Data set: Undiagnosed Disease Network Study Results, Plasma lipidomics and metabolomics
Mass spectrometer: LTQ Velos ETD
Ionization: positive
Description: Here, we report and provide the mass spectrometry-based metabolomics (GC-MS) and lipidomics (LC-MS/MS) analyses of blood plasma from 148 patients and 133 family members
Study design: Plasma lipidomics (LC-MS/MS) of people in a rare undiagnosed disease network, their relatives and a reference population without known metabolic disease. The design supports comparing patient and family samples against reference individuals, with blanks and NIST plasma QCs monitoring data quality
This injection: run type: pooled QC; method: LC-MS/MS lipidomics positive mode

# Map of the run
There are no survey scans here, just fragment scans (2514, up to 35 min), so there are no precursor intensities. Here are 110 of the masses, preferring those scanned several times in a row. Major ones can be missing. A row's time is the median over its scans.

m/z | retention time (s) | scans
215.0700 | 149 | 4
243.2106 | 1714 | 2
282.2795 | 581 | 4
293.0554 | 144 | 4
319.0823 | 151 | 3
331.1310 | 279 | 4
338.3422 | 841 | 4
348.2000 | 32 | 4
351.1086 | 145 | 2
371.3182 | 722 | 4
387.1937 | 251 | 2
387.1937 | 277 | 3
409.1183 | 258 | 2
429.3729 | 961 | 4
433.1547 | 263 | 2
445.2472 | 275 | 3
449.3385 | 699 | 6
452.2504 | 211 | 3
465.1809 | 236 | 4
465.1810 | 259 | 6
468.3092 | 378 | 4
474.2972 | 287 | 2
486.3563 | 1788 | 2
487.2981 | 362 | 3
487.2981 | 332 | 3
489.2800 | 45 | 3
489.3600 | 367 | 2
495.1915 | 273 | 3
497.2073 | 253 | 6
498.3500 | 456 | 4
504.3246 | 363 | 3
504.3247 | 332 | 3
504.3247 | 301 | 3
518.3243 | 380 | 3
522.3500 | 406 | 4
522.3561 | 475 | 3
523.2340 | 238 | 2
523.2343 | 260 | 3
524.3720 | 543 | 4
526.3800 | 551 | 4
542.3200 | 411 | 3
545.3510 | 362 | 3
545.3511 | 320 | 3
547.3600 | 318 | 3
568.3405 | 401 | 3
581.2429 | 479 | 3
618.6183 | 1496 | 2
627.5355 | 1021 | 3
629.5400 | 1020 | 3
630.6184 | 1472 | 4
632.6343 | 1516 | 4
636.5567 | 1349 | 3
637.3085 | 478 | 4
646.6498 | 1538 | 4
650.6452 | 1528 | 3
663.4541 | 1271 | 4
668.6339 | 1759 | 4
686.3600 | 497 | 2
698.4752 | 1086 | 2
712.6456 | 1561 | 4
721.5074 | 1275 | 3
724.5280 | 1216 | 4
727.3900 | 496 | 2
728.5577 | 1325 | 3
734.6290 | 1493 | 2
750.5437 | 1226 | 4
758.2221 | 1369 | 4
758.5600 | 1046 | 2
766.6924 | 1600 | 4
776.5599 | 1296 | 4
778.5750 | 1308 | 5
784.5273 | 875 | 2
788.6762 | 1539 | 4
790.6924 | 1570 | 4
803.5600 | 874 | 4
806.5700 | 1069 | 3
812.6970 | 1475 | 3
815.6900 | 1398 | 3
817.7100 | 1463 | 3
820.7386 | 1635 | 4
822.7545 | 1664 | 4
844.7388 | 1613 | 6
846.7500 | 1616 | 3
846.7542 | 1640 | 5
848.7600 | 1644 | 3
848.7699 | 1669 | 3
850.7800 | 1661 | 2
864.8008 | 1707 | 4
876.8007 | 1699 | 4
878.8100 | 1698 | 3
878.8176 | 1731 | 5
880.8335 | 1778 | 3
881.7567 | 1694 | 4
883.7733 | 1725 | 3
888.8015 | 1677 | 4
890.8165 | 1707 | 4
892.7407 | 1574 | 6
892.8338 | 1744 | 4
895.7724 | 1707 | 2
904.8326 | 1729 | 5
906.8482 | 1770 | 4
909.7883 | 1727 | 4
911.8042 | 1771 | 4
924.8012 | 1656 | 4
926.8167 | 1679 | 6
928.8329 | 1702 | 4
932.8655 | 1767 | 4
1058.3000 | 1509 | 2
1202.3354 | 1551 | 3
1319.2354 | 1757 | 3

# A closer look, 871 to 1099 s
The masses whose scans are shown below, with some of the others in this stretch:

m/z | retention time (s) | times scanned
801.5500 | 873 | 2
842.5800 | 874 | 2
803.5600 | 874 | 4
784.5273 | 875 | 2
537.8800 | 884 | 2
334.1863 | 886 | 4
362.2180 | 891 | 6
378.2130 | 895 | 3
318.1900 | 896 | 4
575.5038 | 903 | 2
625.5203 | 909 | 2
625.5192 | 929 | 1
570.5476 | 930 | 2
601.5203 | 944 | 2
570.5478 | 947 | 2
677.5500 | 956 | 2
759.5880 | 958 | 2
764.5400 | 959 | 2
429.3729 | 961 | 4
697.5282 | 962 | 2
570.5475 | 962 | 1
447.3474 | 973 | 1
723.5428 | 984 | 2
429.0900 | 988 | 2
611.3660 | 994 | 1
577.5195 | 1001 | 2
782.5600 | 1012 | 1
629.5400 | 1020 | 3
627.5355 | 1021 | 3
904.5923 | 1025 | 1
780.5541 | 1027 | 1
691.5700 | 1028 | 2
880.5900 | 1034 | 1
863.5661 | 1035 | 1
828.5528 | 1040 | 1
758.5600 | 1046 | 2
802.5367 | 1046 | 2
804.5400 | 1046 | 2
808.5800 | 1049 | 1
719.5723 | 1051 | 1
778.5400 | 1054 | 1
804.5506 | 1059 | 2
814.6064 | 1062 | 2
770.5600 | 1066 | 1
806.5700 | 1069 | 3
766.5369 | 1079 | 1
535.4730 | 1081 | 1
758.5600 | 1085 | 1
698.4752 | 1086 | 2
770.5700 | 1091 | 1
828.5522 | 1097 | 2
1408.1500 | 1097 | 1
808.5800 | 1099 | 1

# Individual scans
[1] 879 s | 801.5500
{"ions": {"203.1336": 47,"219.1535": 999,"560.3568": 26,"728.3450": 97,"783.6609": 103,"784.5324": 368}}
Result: Best ion formula, uncertain: C48H73N4O6+. This scan alone may not settle the call. Much of the strong signal is not assigned to this ion.

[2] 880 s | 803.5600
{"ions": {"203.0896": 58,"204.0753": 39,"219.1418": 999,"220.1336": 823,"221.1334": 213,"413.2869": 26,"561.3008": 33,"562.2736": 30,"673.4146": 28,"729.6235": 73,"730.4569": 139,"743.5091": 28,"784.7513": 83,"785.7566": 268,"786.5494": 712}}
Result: Best ion formula, uncertain: C48H73N4O6+. The selected precursor is its M+2 isotope peak.

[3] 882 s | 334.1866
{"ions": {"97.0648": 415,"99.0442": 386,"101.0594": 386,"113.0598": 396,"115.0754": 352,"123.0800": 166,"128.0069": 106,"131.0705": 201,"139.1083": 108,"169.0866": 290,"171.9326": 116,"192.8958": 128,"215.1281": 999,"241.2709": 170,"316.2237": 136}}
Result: Best ion formula, uncertain: C15H28NO7+. This spectrum alone may not be enough to confirm it.
Peak formulas, by exact mass:
215.1281 C11H19O4+
169.0866 C9H13O3+
131.0705 C6H11O3+
123.0800 C8H11O+
115.0754 C6H11O2+
113.0598 C6H9O2+
101.0594 C5H9O2+
99.0442 C5H7O2+
97.0648 C6H9O+

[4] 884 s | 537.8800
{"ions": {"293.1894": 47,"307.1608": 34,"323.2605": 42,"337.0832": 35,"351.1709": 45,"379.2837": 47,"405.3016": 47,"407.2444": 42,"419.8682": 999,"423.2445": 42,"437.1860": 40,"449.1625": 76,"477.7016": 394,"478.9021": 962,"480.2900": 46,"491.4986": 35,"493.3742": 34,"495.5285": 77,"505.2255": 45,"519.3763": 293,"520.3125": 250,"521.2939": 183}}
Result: Reads as inorganic or metal-containing ion. This scan alone may not settle the call.

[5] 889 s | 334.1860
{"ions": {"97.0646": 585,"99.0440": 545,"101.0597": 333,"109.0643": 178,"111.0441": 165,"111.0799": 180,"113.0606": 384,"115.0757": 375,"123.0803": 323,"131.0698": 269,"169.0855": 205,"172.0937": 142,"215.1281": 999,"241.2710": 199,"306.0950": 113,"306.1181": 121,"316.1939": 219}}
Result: Best ion formula, uncertain: C15H28NO7+. This spectrum alone may not be enough to confirm it.
Peak formulas, by exact mass:
215.1281 C11H19O4+
169.0855 C9H13O3+
131.0698 C6H11O3+
123.0803 C8H11O+
115.0757 C6H11O2+
113.0606 C6H9O2+
111.0799 C7H11O+
111.0441 C6H7O2+
109.0643 C7H9O+
101.0597 C5H9O2+
99.0440 C5H7O2+
97.0646 C6H9O+

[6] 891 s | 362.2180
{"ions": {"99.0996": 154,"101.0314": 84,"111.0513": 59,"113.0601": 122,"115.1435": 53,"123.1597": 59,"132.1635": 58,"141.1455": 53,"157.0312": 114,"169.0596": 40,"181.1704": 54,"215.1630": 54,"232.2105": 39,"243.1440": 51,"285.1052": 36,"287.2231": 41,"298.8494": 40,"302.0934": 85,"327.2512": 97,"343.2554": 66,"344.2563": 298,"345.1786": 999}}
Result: Ion formula C17H32NO7+; adduct and structure open. This scan alone may not settle the call.

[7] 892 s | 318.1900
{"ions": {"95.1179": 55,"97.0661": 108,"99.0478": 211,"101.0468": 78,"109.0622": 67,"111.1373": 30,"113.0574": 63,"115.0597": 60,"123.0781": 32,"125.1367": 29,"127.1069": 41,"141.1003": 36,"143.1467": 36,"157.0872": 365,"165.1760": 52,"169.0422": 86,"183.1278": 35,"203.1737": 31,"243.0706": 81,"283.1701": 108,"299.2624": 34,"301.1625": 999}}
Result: Ion formula C15H28NO6+; adduct and structure open. This scan alone may not settle the call.

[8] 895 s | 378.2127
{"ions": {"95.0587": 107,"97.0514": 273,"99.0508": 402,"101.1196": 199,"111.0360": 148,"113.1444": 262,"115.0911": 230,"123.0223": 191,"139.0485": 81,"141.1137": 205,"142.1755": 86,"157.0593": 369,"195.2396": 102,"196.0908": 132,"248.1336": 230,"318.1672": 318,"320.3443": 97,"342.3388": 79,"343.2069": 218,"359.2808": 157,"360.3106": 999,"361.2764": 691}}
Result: Small ions: 141.1137 C6H13N4+. No confident formula. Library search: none.

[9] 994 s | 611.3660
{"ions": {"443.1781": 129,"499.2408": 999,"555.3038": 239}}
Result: Best ion formula, uncertain: C40H52O3P+. Likely class: Benzene and substituted derivatives.
Possible structures for C40H51O3P [M+H]+ (probability):
CC(C)(C)c1ccc(OP(Oc2ccc(-c3ccccc3)cc2)Oc2ccc(C(C)(C)C)cc2C(C)(C)C)c(C(C)(C)C)c1 (in silico) (0.10)
none of these (0.90)
Peak formulas, by exact mass:
555.3038 C36H44O3P+
499.2408 C32H36O3P+
443.1781 C28H28O3P+

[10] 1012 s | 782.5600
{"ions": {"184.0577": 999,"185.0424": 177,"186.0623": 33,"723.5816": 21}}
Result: Best ion formula, uncertain: C44H79NO8P+. The selected precursor is its M+2 isotope peak.

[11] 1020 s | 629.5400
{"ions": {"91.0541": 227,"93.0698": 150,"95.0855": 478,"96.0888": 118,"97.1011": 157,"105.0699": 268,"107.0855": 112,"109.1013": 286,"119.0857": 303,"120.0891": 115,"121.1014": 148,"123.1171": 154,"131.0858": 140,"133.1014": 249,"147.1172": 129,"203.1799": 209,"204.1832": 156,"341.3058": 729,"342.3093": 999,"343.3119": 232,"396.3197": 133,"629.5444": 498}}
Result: Small ions: 147.1172 C11H15+, 133.1014 C10H13+, 131.0858 C10H11+, 123.1171 C9H15+, 121.1014 C9H13+, 119.0857 C9H11+, 109.1013 C8H13+, 107.0855 C8H11+, 105.0699 C8H9+, 97.1011 C7H13+, 95.0855 C7H11+, 93.0698 C7H9+, 91.0541 C7H7+. No confident formula. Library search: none.

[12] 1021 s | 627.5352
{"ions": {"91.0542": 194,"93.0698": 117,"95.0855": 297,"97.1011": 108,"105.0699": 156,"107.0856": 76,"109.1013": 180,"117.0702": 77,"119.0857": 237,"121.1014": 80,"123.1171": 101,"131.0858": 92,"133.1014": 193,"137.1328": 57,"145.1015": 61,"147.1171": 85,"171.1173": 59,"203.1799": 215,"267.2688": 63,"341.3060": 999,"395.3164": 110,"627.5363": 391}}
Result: Best ion formula, uncertain: C41H71O4+.
Peak formulas, by exact mass:
627.5363 C41H71O4+ (precursor)
395.3164 C24H43O4+
341.3060 C21H41O3+
267.2688 C18H35O+
203.1799 C15H23+
171.1173 C13H15+
147.1171 C11H15+
145.1015 C11H13+
137.1328 C10H17+
133.1014 C10H13+
131.0858 C10H11+
123.1171 C9H15+
121.1014 C9H13+
119.0857 C9H11+
117.0702 C9H9+
109.1013 C8H13+
107.0856 C8H11+
105.0699 C8H9+
97.1011 C7H13+
95.0855 C7H11+
93.0698 C7H9+
91.0542 C7H7+

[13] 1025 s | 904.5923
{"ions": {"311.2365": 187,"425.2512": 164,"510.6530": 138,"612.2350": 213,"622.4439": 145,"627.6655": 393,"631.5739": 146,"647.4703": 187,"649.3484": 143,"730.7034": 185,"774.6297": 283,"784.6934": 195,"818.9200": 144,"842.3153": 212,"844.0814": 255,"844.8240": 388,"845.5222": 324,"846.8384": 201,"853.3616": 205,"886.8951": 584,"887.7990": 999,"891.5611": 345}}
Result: Best ion formula, uncertain: C47H87NO13P+. This scan alone may not settle the call.

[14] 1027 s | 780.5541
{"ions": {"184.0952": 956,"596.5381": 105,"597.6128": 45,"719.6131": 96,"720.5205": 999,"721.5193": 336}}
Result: Best ion formula, uncertain: C44H79NO8P+.

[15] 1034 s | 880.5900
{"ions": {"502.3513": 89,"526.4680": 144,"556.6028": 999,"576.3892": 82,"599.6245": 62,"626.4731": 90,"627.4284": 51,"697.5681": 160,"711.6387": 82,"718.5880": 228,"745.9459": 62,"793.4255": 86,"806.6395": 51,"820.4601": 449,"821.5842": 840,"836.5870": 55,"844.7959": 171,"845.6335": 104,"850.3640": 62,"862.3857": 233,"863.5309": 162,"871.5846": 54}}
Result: Best ion formula, uncertain: C45H87NO13P+.

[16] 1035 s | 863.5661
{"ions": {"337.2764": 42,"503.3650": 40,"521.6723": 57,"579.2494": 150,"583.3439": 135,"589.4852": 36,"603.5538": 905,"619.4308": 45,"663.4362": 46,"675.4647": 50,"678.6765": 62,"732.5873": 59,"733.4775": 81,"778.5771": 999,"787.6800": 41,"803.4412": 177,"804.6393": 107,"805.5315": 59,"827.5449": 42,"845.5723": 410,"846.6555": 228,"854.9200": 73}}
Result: Best ion formula, uncertain: C45H84O13P+. This scan alone may not settle the call.

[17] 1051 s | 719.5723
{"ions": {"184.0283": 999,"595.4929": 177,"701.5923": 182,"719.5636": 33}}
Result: A weak lead: SM 34:1;O3, C39H79N2O7P, [M+H]+. This scan alone may not settle the call.
Peak formulas, by exact mass:
719.5636 C39H80N2O7P+ (precursor)
184.0283 C8H9O3P+•

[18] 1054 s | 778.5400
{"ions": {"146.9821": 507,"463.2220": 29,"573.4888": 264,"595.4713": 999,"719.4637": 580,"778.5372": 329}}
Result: Best ion formula, uncertain: C42H78NNaO8P+. Likely class: Glycerophospholipids.
Peak formulas, by exact mass:
778.5372 C42H78NNaO8P+ (precursor)
719.4637 C39H69NaO8P+
146.9821 C2H5NaO4P+

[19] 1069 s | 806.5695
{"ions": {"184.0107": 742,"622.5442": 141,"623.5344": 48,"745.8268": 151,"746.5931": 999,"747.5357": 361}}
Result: Best ion formula, uncertain: C46H81NO8P+.

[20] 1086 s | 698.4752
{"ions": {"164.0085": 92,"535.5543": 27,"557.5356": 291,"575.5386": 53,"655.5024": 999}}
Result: Ion formula C36H70NNaO8P+; adduct and structure open. This scan alone may not settle the call.

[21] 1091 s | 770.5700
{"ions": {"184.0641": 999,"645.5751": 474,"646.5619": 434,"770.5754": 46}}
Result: Best ion formula, uncertain: C43H81NO8P+. Likely class: Glycerophospholipids.

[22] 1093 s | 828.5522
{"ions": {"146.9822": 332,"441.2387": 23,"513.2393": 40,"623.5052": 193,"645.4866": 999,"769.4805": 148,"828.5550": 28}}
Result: C46H80NNaO8P+; most likely C46H80NO8P as [M+Na]+. No structure assigned. Likely class: Glycerophospholipids.
Peak formulas, by exact mass:
828.5550 C46H80NNaO8P+ (precursor)
769.4805 C43H71NaO8P+
623.5052 C41H67O4+
513.2393 C27H39NaO6P+
146.9822 C2H5NaO4P+

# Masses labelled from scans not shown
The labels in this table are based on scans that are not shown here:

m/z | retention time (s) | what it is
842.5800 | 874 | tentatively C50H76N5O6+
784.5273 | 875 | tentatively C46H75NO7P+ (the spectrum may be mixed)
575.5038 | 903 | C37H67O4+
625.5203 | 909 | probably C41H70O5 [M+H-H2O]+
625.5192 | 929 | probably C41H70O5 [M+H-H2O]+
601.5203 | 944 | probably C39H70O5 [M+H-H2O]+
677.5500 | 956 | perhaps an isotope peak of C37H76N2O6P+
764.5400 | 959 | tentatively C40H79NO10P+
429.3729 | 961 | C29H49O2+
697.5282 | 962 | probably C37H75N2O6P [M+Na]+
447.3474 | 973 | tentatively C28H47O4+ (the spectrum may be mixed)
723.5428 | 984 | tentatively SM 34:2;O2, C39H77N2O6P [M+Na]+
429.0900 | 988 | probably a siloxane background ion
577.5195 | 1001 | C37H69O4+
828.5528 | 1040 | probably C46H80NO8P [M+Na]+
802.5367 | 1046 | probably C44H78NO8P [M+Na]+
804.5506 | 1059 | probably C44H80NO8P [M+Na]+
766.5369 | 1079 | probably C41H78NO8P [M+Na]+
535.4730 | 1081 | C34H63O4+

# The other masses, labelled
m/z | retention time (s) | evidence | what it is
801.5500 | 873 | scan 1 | tentatively C48H73N4O6+ (the spectrum may be mixed)
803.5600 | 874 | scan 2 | perhaps an isotope peak of C48H73N4O6+
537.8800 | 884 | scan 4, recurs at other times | probably an inorganic or metal-containing ion (perhaps background, or a peak's tail)
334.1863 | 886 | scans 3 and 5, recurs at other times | tentatively C15H28NO7+ (perhaps background, or a peak's tail)
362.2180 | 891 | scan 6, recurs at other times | probably C17H32NO7+ (perhaps background, or a peak's tail)
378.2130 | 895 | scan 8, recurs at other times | unassigned (perhaps background, or a peak's tail)
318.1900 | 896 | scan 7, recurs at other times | probably C15H28NO6+ (perhaps background, or a peak's tail)
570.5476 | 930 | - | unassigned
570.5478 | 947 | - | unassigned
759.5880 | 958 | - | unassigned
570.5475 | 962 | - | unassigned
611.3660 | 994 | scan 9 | tentatively C40H52O3P+
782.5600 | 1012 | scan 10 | perhaps an isotope peak of C44H79NO8P+
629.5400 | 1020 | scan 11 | unassigned
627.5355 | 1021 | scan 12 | tentatively C41H71O4+
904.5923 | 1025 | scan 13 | tentatively C47H87NO13P+
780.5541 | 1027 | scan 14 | tentatively C44H79NO8P+
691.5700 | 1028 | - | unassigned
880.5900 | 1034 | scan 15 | tentatively C45H87NO13P+
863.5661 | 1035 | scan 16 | tentatively C45H84O13P+
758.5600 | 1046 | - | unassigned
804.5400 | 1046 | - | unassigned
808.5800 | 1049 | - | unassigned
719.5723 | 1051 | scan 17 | tentatively SM 34:1;O3, C39H79N2O7P [M+H]+
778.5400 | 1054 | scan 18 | tentatively C42H78NNaO8P+
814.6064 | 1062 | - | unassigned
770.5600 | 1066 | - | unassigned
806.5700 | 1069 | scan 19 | tentatively C46H81NO8P+
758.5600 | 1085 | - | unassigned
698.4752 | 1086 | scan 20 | probably C36H70NNaO8P+
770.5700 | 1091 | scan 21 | tentatively C43H81NO8P+
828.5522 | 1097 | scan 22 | probably C46H80NO8P [M+Na]+
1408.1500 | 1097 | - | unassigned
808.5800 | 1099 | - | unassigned